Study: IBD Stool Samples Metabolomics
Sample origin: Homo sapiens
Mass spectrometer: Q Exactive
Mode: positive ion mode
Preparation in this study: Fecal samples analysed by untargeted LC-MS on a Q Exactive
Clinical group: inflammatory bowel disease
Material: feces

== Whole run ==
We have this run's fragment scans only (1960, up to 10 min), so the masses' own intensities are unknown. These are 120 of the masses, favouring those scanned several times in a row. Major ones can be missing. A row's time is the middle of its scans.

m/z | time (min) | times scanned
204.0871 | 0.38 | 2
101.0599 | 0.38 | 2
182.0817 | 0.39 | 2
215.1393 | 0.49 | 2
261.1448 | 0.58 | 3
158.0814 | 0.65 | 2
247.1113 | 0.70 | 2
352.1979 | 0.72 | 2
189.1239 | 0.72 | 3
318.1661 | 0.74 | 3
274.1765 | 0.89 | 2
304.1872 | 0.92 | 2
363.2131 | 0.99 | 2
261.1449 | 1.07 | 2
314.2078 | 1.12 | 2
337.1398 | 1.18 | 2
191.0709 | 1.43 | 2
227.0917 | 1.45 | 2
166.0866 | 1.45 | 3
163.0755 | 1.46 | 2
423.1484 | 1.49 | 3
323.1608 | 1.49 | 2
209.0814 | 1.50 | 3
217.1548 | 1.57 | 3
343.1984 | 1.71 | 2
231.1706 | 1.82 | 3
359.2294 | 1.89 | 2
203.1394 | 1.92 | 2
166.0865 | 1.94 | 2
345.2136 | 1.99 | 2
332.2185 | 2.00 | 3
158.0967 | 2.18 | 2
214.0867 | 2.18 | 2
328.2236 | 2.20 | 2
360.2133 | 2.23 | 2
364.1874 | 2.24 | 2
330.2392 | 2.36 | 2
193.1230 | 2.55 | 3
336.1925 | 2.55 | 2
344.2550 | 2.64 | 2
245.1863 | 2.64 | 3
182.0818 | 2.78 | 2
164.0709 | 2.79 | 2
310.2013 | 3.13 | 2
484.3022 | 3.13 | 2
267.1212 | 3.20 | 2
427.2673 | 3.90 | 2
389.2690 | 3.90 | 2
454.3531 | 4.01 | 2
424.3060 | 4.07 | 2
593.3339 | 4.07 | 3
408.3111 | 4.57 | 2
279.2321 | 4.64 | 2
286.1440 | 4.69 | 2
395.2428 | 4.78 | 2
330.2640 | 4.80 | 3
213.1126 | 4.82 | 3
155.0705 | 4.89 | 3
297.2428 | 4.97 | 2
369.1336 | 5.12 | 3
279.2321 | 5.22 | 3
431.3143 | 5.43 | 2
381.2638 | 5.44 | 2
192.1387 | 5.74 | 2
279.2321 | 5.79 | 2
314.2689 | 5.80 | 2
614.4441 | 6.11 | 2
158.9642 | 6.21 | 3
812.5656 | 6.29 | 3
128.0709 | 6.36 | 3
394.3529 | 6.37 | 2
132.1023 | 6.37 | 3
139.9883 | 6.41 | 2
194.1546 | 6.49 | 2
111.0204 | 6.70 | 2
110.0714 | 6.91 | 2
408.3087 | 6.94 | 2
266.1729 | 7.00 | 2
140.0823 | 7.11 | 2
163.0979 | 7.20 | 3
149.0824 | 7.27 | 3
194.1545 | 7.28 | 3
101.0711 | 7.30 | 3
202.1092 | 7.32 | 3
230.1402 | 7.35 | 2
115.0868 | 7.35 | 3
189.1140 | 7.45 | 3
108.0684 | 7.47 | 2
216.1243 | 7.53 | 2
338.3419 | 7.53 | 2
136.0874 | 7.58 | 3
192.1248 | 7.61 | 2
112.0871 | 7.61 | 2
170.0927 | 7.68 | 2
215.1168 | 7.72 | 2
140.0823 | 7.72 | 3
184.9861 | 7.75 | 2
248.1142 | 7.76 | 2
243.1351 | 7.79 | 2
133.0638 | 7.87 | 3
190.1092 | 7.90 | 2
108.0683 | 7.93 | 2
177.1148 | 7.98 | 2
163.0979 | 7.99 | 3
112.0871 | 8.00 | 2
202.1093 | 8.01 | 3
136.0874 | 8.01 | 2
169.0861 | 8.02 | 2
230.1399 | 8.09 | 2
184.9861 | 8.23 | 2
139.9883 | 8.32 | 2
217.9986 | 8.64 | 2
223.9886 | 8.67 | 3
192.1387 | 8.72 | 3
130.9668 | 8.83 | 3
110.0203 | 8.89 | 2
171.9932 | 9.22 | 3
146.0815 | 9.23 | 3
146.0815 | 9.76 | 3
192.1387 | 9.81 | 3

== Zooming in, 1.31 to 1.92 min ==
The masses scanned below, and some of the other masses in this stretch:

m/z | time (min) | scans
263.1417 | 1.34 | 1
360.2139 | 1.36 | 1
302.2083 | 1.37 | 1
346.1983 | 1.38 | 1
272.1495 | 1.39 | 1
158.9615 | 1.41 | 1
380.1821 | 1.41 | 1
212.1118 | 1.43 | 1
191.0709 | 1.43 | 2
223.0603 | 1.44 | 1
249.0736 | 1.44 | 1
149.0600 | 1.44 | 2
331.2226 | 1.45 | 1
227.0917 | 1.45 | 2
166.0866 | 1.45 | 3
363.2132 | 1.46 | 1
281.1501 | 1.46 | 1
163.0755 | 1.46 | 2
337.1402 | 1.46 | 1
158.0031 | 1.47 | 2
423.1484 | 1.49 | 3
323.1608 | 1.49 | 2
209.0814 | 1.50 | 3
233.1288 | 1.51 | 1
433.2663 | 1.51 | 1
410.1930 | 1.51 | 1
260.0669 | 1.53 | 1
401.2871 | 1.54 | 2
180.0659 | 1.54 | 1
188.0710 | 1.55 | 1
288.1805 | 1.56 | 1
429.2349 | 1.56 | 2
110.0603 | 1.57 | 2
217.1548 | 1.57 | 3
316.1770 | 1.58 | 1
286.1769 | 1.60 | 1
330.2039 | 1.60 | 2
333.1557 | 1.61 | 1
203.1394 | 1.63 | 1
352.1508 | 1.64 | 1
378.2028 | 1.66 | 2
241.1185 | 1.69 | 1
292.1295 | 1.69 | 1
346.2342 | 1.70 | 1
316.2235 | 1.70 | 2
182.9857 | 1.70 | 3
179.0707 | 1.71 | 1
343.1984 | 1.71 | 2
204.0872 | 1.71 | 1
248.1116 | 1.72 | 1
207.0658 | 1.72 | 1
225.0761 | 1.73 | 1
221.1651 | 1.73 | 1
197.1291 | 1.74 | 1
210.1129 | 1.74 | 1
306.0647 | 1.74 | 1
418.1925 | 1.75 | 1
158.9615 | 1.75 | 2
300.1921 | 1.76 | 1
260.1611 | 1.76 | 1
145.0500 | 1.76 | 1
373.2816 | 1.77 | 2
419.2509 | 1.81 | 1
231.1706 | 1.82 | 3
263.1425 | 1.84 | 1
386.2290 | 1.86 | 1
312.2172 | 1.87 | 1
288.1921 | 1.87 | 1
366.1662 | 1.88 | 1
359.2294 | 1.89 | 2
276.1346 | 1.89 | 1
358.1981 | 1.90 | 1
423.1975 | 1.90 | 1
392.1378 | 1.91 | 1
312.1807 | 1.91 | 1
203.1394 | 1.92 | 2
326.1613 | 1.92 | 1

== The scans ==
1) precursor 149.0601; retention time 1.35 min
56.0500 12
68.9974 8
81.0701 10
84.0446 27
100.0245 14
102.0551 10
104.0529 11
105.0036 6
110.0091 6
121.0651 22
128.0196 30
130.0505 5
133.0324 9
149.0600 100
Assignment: Ion formula probably C9H9O2+. Possibly formed in the source.

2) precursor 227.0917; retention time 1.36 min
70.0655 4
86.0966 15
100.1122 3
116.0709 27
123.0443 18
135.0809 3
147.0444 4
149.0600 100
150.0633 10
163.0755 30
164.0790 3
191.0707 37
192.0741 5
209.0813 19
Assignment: Neutral losses: H2O to 209.0813, 2 H2O to 191.0707, CH2O2 + H2O to 163.0755. Small ions: 123.0443 C7H7O2+, 116.0709 C5H10NO2+. No formula scored well. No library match.

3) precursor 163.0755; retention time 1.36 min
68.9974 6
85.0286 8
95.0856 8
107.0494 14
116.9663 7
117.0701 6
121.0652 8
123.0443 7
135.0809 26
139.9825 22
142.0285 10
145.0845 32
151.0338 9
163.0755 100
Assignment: The ion is C10H11O2+.
Fragment ions:
163.0755: C10H11O2+ (precursor)
135.0809: C9H11O+
123.0443: C7H7O2+
121.0652: C8H9O+
117.0701: C9H9+
107.0494: C7H7O+
85.0286: C4H5O2+
68.9974: C3HO2+
Candidates for C10H10O2 [M+H]+, with the chance of each:
Isosafrole, CC=Cc1ccc2c(c1)OCO2, p=0.07
none of these, p=0.93

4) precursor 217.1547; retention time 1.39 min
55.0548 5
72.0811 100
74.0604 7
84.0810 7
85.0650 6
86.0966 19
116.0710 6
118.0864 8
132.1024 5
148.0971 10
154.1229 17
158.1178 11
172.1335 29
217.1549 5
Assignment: Ion C10H21N2O3+, likely [M+H]+ of C10H20N2O3; structure open. Class: Carboxylic acids and derivatives.
Fragment ions:
217.1549: C10H21N2O3+ (precursor)
172.1335: C9H18NO2+
158.1178: C8H16NO2+
154.1229: C9H16NO+
148.0971: C6H14NO3+
132.1024: C6H14NO2+
118.0864: C5H12NO2+
116.0710: C5H10NO2+
86.0966: C5H12N+
85.0650: C5H9O+
84.0810: C5H10N+
74.0604: C3H8NO+
72.0811: C4H10N+
55.0548: C4H7+

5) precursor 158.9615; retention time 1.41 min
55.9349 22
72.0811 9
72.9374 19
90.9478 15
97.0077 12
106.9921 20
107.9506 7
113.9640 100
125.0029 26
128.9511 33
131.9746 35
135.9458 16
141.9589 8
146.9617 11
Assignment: Reads as salt cluster ion.

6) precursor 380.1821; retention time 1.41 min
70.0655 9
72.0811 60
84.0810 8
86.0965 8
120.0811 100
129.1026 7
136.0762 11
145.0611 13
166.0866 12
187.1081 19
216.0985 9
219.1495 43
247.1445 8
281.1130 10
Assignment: [M+H]+ of C18H25N3O6; a weak lead is Val-Phe-Asp, CC(C)C(N)C(=O)NC(Cc1ccccc1)C(=O)NC(CC(=O)O)C(=O)O or something close to it. Class: Polypeptides.
Fragment ions:
281.1130: C13H17N2O5+
247.1445: C14H19N2O2+
219.1495: C13H19N2O+
216.0985: C8H14N3O4+
187.1081: C8H15N2O3+
166.0866: C9H12NO2+
145.0611: C5H9N2O3+
136.0762: C8H10NO+
129.1026: C6H13N2O+
120.0811: C8H10N+
86.0965: C5H12N+
84.0810: C5H10N+
72.0811: C4H10N+
70.0655: C4H8N+

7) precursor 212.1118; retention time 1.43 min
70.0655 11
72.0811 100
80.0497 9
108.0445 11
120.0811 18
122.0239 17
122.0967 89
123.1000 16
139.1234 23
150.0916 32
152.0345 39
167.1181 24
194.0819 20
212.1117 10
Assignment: Ion C10H15N2O3+, likely [M+H]+ of C10H14N2O3; structure open. What was isolated is the M+1 isotope of that ion.

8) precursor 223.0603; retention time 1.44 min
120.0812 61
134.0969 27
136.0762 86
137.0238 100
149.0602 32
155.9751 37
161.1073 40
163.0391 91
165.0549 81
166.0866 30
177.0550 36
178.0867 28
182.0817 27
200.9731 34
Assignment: Neutral losses: CH2O2 to 177.0550, C2H4O2 to 163.0391, C2H2O3 to 149.0602. No formula scored well. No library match.

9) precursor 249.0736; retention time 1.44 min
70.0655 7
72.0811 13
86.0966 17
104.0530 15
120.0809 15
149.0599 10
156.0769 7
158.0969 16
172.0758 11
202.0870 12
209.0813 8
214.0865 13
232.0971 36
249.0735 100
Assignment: Small ions: 156.0769 C6H10N3O2+, 86.0966 C5H12N+, 72.0811 C4H10N+, 70.0655 C4H8N+. No formula scored well. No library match.

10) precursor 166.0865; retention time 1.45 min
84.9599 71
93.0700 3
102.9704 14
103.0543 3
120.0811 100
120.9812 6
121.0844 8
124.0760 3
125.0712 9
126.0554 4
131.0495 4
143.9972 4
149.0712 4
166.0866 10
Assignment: [M+H]+ of C9H11NO2, probably Phenylalanine, NC(Cc1ccccc1)C(=O)O. Class: Carboxylic acids and derivatives.
Fragment ions:
166.0866: C9H12NO2+ (precursor)
120.0811: C8H10N+ phenylalanine immonium
Candidates for C9H11NO2 [M+H]+, with the chance of each:
Phenylalanine, NC(Cc1ccccc1)C(=O)O, p=0.89
none of these, p=0.11

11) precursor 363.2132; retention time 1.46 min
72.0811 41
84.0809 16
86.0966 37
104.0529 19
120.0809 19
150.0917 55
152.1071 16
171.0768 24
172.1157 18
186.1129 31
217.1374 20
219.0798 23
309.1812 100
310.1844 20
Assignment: Ion formula probably C16H31N2O7+.
Fragment ions:
309.1812: C16H25N2O4+
186.1129: C9H16NO3+
171.0768: C7H11N2O3+
152.1071: C9H14NO+
150.0917: C9H12NO+
120.0809: C8H10N+
86.0966: C5H12N+
84.0809: C5H10N+
72.0811: C4H10N+

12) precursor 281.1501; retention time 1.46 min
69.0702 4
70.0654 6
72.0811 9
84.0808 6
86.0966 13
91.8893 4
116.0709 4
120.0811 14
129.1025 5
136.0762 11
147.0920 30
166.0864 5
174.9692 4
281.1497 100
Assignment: Ion formula probably C14H21N2O4+.
Fragment ions:
281.1497: C14H21N2O4+ (precursor)
166.0864: C9H12NO2+
147.0920: C9H11N2+
136.0762: C8H10NO+
129.1025: C6H13N2O+
120.0811: C8H10N+
116.0709: C5H10NO2+
86.0966: C5H12N+
84.0808: C5H10N+
72.0811: C4H10N+
70.0654: C4H8N+
69.0702: C5H9+

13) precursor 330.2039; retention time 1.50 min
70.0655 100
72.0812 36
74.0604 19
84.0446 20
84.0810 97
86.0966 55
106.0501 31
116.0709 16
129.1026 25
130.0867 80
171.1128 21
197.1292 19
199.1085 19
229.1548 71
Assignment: Ion C15H28N3O5+, likely [M+H]+ of C15H27N3O5; structure open.
Fragment ions:
229.1548: C11H21N2O3+
199.1085: C9H15N2O3+
197.1292: C10H17N2O2+
171.1128: C8H15N2O2+
130.0867: C6H12NO2+
129.1026: C6H13N2O+
116.0709: C5H10NO2+
106.0501: C3H8NO3+
86.0966: C5H12N+
84.0810: C5H10N+
84.0446: C4H6NO+
74.0604: C3H8NO+
72.0812: C4H10N+
70.0655: C4H8N+

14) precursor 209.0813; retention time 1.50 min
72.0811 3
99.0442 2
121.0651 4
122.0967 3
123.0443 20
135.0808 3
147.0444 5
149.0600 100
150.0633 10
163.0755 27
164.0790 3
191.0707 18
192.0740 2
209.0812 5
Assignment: The ion is C11H13O4+.
Fragment ions:
209.0812: C11H13O4+ (precursor)
191.0707: C11H11O3+
163.0755: C10H11O2+
149.0600: C9H9O2+
147.0444: C9H7O2+
123.0443: C7H7O2+

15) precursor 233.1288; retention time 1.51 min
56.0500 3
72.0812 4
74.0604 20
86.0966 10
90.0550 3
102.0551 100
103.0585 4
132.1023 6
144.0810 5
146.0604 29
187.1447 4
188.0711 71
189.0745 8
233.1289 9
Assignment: [M+H]+ of C13H16N2O2, probably 2-(dimethylamino)-3-(1H-indol-3-yl)propanoic acid, CN(C)C(Cc1c[nH]c2ccccc12)C(=O)O. Class: Indoles and derivatives.
Fragment ions:
233.1289: C13H17N2O2+ (precursor)
188.0711: C11H10NO2+
146.0604: C9H8NO+
144.0810: C10H10N+
102.0551: C4H8NO2+ from *C(C(=O)O)N(C)C
86.0966: C5H12N+
74.0604: C3H8NO+
72.0812: C4H10N+
Candidates for C13H16N2O2 [M+H]+, with the chance of each:
2-(dimethylamino)-3-(1H-indol-3-yl)propanoic acid, CN(C)C(Cc1c[nH]c2ccccc12)C(=O)O, p=0.71
none of these, p=0.29

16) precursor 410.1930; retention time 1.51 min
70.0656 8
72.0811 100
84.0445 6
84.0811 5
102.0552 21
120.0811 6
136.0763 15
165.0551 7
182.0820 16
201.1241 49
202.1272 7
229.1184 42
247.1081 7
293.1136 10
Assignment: Ion C19H28N3O7+, likely [M+H]+ of C19H27N3O7; structure open. Class: Polypeptides.
Fragment ions:
293.1136: C14H17N2O5+
247.1081: C13H15N2O3+
229.1184: C10H17N2O4+
201.1241: C9H17N2O3+
182.0820: C9H12NO3+
165.0551: C9H9O3+
136.0763: C8H10NO+
120.0811: C8H10N+
102.0552: C4H8NO2+
84.0811: C5H10N+
84.0445: C4H6NO+
72.0811: C4H10N+
70.0656: C4H8N+
Candidates for C19H27N3O7 [M+H]+, with the chance of each:
Val-Glu-Tyr, CC(C)C(N)C(=O)NC(CCC(=O)O)C(=O)NC(Cc1ccc(O)cc1)C(=O)O, p=0.44
Glu-Val-Tyr, CC(C)C(NC(=O)C(N)CCC(=O)O)C(=O)NC(Cc1ccc(O)cc1)C(=O)O, p=0.05
none of these, p=0.51

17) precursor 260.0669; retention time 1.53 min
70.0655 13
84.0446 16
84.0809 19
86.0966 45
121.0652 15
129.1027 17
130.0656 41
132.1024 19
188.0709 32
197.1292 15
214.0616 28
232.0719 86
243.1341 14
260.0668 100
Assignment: Ion C12H10N3O4+, likely [M+H]+ of C12H9N3O4; structure open.
Fragment ions:
260.0668: C12H10N3O4+ (precursor)
232.0719: C11H10N3O3+
214.0616: C11H8N3O2+
188.0709: C11H10NO2+
130.0656: C9H8N+
84.0446: C4H6NO+

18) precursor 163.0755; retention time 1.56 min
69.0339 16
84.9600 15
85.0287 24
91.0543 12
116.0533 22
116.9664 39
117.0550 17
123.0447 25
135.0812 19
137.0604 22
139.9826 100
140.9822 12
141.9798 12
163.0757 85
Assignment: Ion C10H11O2+, likely [M+H]+ of C10H10O2; structure open.

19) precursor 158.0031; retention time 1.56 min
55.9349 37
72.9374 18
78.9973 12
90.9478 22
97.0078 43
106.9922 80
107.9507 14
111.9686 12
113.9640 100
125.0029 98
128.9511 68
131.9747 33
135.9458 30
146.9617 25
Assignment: Reads as inorganic or metal-containing ion.

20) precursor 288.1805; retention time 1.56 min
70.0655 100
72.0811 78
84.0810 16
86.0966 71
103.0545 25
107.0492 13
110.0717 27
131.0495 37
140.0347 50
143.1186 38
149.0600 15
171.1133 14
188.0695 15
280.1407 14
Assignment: Ion formula probably C14H26NO5+. A better scan would help confirm this.
Fragment ions:
149.0600: C9H9O2+
140.0347: C6H6NO3+
131.0495: C9H7O+
107.0492: C7H7O+
103.0545: C8H7+
86.0966: C5H12N+
84.0810: C5H10N+
72.0811: C4H10N+
70.0655: C4H8N+

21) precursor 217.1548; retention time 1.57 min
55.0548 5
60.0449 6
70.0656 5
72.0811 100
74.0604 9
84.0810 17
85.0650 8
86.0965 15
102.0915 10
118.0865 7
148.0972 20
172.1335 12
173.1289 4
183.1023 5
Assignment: Ion C10H21N2O3+, likely [M+H]+ of C10H20N2O3; structure open. Class: Carboxylic acids and derivatives.
Fragment ions:
173.1289: C8H17N2O2+
172.1335: C9H18NO2+
148.0972: C6H14NO3+
118.0865: C5H12NO2+
102.0915: C5H12NO+
86.0965: C5H12N+
85.0650: C5H9O+
84.0810: C5H10N+
74.0604: C3H8NO+
72.0811: C4H10N+
70.0656: C4H8N+
60.0449: C2H6NO+
55.0548: C4H7+
Candidates for C10H20N2O3 [M+H]+, with the chance of each:
Valylvaline, CC(C)C(N)C(=O)NC(C(=O)O)C(C)C, p=0.25
2-(2-aminopentanoylamino)-3-methylbutanoic acid, CCCC(N)C(=O)NC(C(=O)O)C(C)C, p=0.03
none of these, p=0.72

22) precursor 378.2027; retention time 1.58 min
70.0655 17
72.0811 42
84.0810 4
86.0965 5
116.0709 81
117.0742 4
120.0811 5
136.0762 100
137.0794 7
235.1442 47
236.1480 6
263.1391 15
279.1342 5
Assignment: Ion C19H28N3O5+, likely [M+H]+ of C19H27N3O5; structure open. Class: Carboxylic acids and derivatives.
Fragment ions:
279.1342: C14H19N2O4+
263.1391: C14H19N2O3+
235.1442: C13H19N2O2+
136.0762: C8H10NO+
120.0811: C8H10N+
116.0709: C5H10NO2+
86.0965: C5H12N+
84.0810: C5H10N+
72.0811: C4H10N+
70.0655: C4H8N+
Candidates for C19H27N3O5 [M+H]+, with the chance of each:
Val-Tyr-Pro, CC(C)C(N)C(=O)NC(Cc1ccc(O)cc1)C(=O)N1CCCC1C(=O)O, p=0.27
Tyr-Val-Pro, CC(C)C(NC(=O)C(N)Cc1ccc(O)cc1)C(=O)N1CCCC1C(=O)O, p=0.20
none of these, p=0.53

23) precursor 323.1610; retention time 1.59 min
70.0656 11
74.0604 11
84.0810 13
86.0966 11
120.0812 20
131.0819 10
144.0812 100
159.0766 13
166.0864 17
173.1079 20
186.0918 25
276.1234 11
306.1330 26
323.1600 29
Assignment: Ion formula probably C16H23N2O5+.
Fragment ions:
323.1600: C16H23N2O5+ (precursor)
276.1234: C15H18NO4+
186.0918: C12H12NO+
173.1079: C11H13N2+
166.0864: C9H12NO2+
159.0766: C6H11N2O3+
144.0812: C10H10N+
131.0819: C5H11N2O2+
120.0812: C8H10N+
86.0966: C5H12N+
84.0810: C5H10N+
74.0604: C3H8NO+
70.0656: C4H8N+

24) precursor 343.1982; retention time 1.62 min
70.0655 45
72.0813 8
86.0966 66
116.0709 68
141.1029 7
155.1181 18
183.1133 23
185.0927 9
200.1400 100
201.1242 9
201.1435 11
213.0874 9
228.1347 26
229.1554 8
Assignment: Ion C15H27N4O5+, likely [M+H]+ of C15H26N4O5; structure open. Class: Carboxylic acids and derivatives.
Fragment ions:
229.1554: C11H21N2O3+
228.1347: C10H18N3O3+
213.0874: C9H13N2O4+
201.1242: C9H17N2O3+
200.1400: C9H18N3O2+
185.0927: C8H13N2O3+
183.1133: C9H15N2O2+
155.1181: C8H15N2O+
141.1029: C7H13N2O+
116.0709: C5H10NO2+
86.0966: C5H12N+
72.0813: C4H10N+
70.0655: C4H8N+
Candidates for C15H26N4O5 [M+H]+, with the chance of each:
Asn-Ile-Pro, CCC(C)C(NC(=O)C(N)CC(N)=O)C(=O)N1CCCC1C(=O)O, p=0.27
Asn-Leu-Pro, CC(C)CC(NC(=O)C(N)CC(N)=O)C(=O)N1CCCC1C(=O)O, p=0.09
none of these, p=0.64

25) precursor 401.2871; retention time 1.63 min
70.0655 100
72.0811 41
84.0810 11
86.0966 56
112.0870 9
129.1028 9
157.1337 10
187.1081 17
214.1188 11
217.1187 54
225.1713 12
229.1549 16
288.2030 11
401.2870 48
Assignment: Ion C18H37N6O4+, likely [M+H]+ of C18H36N6O4; structure open. Class: Polypeptides. A better scan would help confirm this.
Fragment ions:
401.2870: C18H37N6O4+ (precursor)
288.2030: C12H26N5O3+
229.1549: C11H21N2O3+
225.1713: C11H21N4O+
217.1187: C9H17N2O4+
214.1188: C9H16N3O3+
187.1081: C8H15N2O3+
157.1337: C8H17N2O+
129.1028: C6H13N2O+
112.0870: C5H10N3+
86.0966: C5H12N+
84.0810: C5H10N+
72.0811: C4H10N+
70.0655: C4H8N+
Candidates for C18H36N6O4 [M+H]+, with the chance of each:
Arg-Ile-Ile, CCC(C)C(NC(=O)C(NC(=O)C(N)CCCN=C(N)N)C(C)CC)C(=O)O, p=0.07
Arg-Ile-Leu, CCC(C)C(NC(=O)C(N)CCCN=C(N)N)C(=O)NC(CC(C)C)C(=O)O, p=0.03
Arg-Leu-Ile, CCC(C)C(NC(=O)C(CC(C)C)NC(=O)C(N)CCCN=C(N)N)C(=O)O, p=0.03
none of these, p=0.87

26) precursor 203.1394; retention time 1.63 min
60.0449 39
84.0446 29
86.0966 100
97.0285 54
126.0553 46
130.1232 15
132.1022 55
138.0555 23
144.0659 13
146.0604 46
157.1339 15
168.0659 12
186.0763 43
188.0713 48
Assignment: Ion C9H19N2O3+, likely [M+H]+ of C9H18N2O3; structure open. Class: Carboxylic acids and derivatives.
Fragment ions:
157.1339: C8H17N2O+
144.0659: C6H10NO3+
132.1022: C6H14NO2+
130.1232: C7H16NO+
126.0553: C6H8NO2+
97.0285: C5H5O2+
86.0966: C5H12N+
84.0446: C4H6NO+
60.0449: C2H6NO+
Candidates for C9H18N2O3 [M+H]+, with the chance of each:
Ala-Leu, CC(C)CC(NC(=O)C(C)N)C(=O)O, p=0.10
Ala-Ile, CCC(C)C(NC(=O)C(C)N)C(=O)O, p=0.10
Leu-ala, CC(C)CC(N)C(=O)NC(C)C(=O)O, p=0.05
none of these, p=0.75

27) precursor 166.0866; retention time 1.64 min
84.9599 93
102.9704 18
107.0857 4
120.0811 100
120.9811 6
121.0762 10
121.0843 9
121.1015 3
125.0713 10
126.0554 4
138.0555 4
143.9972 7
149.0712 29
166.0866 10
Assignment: [M+H]+ of C9H11NO2, probably Phenylalanine, NC(Cc1ccccc1)C(=O)O. Some main peaks are unassigned, so the spectrum may be mixed.

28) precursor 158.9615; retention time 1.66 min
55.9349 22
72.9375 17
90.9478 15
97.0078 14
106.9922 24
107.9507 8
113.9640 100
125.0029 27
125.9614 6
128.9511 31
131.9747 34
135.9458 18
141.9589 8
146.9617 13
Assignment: Reads as salt cluster ion.

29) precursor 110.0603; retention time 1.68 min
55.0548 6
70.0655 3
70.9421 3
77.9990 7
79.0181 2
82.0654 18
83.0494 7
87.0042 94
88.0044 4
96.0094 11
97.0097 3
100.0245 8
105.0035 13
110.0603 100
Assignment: Ion formula probably C6H8NO+. A better scan would help confirm this.

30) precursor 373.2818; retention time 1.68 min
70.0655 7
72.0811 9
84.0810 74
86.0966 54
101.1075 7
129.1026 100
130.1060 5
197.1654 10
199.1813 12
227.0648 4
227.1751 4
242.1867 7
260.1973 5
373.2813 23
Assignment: Ion C18H37N4O4+, likely [M+H]+ of C18H36N4O4; structure open. Class: Polypeptides.
Fragment ions:
373.2813: C18H37N4O4+ (precursor)
260.1973: C12H26N3O3+
242.1867: C12H24N3O2+
199.1813: C11H23N2O+
197.1654: C11H21N2O+
129.1026: C6H13N2O+
101.1075: C5H13N2+
86.0966: C5H12N+
84.0810: C5H10N+
72.0811: C4H10N+
70.0655: C4H8N+
Candidates for C18H36N4O4 [M+H]+, with the chance of each:
Lys-Leu-Leu, CC(C)CC(NC(=O)C(CC(C)C)NC(=O)C(N)CCCCN)C(=O)O, p=0.08
Lys-Leu-Ile, CCC(C)C(NC(=O)C(CC(C)C)NC(=O)C(N)CCCCN)C(=O)O, p=0.04
Lys-Ile-Leu, CCC(C)C(NC(=O)C(N)CCCCN)C(=O)NC(CC(C)C)C(=O)O, p=0.04
Lys-Ile-Ile, CCC(C)C(NC(=O)C(NC(=O)C(N)CCCCN)C(C)CC)C(=O)O, p=0.04
none of these, p=0.80

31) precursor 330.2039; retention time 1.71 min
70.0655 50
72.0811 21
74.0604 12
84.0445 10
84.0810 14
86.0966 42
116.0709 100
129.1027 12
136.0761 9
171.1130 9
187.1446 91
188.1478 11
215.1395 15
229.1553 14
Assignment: Ion C15H28N3O5+, likely [M+H]+ of C15H27N3O5; structure open. Class: Carboxylic acids and derivatives.
Fragment ions:
229.1553: C11H21N2O3+
215.1395: C10H19N2O3+
187.1446: C9H19N2O2+
171.1130: C8H15N2O2+
136.0761: C8H10NO+
129.1027: C6H13N2O+
116.0709: C5H10NO2+
86.0966: C5H12N+
84.0810: C5H10N+
84.0445: C4H6NO+
74.0604: C3H8NO+
72.0811: C4H10N+
70.0655: C4H8N+
Candidates for C15H27N3O5 [M+H]+, with the chance of each:
Thr-Ile-Pro, CCC(C)C(NC(=O)C(N)C(C)O)C(=O)N1CCCC1C(=O)O, p=0.17
Thr-Leu-Pro, CC(C)CC(NC(=O)C(N)C(C)O)C(=O)N1CCCC1C(=O)O, p=0.09
none of these, p=0.74

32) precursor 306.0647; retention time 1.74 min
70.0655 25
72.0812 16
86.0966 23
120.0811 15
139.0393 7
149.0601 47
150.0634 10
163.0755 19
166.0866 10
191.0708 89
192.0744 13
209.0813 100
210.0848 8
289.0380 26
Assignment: Neutral losses: NH3 to 289.0380. Small ions: 166.0866 C9H12NO2+, 139.0393 C7H7O3+, 120.0811 C8H10N+, 86.0966 C5H12N+, 72.0812 C4H10N+, 70.0655 C4H8N+. Tentative formulas, best first: C11H16NO7S+, score 0.39. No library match.

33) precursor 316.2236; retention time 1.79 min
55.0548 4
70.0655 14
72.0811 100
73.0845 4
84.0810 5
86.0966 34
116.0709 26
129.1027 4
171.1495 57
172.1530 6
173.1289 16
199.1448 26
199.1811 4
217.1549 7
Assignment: [M+H]+ of C15H29N3O4; a weak lead is CC(C)C(N)C(=O)NC(C(=O)NC(C(=O)O)C(C)C)C(C)C or something close to it. Class: Polypeptides.
Fragment ions:
217.1549: C10H21N2O3+
199.1448: C10H19N2O2+
173.1289: C8H17N2O2+
171.1495: C9H19N2O+
129.1027: C6H13N2O+
116.0709: C5H10NO2+
86.0966: C5H12N+
84.0810: C5H10N+
72.0811: C4H10N+
70.0655: C4H8N+
55.0548: C4H7+

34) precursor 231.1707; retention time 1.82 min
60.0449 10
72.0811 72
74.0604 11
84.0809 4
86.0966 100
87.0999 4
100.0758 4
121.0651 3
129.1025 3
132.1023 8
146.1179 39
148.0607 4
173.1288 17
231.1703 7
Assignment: [M+H]+ of C11H22N2O3; a weak lead is ValylIsoleucine, CCC(C)C(NC(=O)C(N)C(C)C)C(=O)O or something close to it. Class: Carboxylic acids and derivatives.
Fragment ions:
231.1703: C11H23N2O3+ (precursor)
173.1288: C8H17N2O2+
146.1179: C7H16NO2+
132.1023: C6H14NO2+
86.0966: C5H12N+
84.0809: C5H10N+
74.0604: C3H8NO+
72.0811: C4H10N+
60.0449: C2H6NO+

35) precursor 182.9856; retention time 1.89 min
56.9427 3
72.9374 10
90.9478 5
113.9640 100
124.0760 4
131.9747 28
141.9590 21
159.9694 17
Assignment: Reads as inorganic or metal-containing ion.

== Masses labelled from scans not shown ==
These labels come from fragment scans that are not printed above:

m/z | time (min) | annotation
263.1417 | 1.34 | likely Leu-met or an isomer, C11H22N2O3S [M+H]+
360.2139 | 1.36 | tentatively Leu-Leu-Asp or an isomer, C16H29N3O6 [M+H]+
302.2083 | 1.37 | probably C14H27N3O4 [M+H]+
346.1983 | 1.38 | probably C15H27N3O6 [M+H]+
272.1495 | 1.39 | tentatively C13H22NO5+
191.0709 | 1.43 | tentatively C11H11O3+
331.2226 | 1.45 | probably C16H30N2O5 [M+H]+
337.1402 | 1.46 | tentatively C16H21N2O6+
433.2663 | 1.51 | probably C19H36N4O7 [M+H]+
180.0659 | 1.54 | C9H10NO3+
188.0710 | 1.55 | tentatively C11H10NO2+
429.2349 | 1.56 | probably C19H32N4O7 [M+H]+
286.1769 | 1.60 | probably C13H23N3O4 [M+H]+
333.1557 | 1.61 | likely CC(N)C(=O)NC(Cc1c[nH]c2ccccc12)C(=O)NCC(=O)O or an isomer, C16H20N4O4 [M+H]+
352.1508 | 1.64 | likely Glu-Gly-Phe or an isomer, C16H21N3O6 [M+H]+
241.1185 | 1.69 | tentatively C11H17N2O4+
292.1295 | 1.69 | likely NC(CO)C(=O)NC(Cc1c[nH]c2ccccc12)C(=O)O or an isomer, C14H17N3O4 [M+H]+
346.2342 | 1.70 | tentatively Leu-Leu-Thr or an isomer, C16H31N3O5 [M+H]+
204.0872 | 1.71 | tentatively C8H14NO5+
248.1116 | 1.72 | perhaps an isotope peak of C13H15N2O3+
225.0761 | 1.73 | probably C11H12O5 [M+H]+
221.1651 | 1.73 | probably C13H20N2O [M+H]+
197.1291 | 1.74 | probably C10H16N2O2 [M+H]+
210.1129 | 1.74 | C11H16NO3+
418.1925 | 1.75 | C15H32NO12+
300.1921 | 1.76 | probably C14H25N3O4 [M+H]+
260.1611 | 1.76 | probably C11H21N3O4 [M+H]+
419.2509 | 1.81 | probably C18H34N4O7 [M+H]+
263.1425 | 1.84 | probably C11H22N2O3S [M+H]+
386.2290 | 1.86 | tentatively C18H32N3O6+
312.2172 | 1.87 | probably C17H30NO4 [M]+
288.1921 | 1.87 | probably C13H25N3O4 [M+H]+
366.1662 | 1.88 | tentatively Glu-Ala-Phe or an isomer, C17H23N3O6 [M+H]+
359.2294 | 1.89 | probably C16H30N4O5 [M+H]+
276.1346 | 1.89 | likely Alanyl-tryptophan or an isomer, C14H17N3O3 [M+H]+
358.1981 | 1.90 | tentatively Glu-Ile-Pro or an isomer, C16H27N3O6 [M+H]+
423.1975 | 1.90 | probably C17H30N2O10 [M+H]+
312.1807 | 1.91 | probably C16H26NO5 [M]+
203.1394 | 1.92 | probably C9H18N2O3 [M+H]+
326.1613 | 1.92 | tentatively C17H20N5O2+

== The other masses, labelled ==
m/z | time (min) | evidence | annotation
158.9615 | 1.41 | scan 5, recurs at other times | probably a salt cluster ion (perhaps background, or a peak's tail)
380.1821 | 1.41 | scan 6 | tentatively Val-Phe-Asp or an isomer, C18H25N3O6 [M+H]+
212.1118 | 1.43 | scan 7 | perhaps an isotope peak of C10H15N2O3+
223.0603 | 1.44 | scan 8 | unknown
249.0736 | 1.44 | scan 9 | unknown
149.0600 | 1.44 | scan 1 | tentatively C9H9O2+
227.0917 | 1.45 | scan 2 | unknown
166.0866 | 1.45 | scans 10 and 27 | likely Phenylalanine, C9H11NO2 [M+H]+
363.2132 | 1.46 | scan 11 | tentatively C16H31N2O7+
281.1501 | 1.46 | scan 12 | tentatively C14H21N2O4+
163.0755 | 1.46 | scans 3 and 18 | probably C10H10O2 [M+H]+
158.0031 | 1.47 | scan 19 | probably an inorganic or metal-containing ion
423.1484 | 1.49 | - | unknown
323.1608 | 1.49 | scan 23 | tentatively C16H23N2O5+
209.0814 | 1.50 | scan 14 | C11H13O4+
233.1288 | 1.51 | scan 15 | likely 2-(dimethylamino)-3-(1H-indol-3-yl)propanoic acid, C13H16N2O2 [M+H]+
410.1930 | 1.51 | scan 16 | probably C19H27N3O7 [M+H]+
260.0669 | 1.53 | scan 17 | probably C12H9N3O4 [M+H]+
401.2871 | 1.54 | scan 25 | probably C18H36N6O4 [M+H]+
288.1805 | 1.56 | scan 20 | tentatively C14H26NO5+
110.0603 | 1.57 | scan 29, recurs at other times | tentatively C6H8NO+ (perhaps background, or a peak's tail)
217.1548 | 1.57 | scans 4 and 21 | probably C10H20N2O3 [M+H]+
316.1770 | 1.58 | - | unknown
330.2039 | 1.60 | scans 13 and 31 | probably C15H27N3O5 [M+H]+
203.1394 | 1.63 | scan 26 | probably C9H18N2O3 [M+H]+
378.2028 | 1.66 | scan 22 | probably C19H27N3O5 [M+H]+
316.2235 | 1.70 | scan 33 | tentatively CC(C)C(N)C(=O)NC(C(=O)NC(C(=O)O)C(C)C)C(C)C or an isomer, C15H29N3O4 [M+H]+
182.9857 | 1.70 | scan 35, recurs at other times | probably an inorganic or metal-containing ion (perhaps background, or a peak's tail)
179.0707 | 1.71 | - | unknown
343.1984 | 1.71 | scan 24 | probably C15H26N4O5 [M+H]+
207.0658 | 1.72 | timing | probably [M+H-H2O]+ of the molecule that gives 225.0761 (C11H12O5)
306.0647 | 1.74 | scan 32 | unknown
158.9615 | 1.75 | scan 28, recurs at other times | probably a salt cluster ion (perhaps background, or a peak's tail)
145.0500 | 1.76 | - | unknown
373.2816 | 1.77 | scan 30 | probably C18H36N4O4 [M+H]+
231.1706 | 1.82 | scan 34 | tentatively ValylIsoleucine or an isomer, C11H22N2O3 [M+H]+
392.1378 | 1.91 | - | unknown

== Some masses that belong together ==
- At 1.73 min, 2 masses probably come from one molecule, C11H12O5: 225.0761 [M+H]+ and 207.0658 [M+H-H2O]+.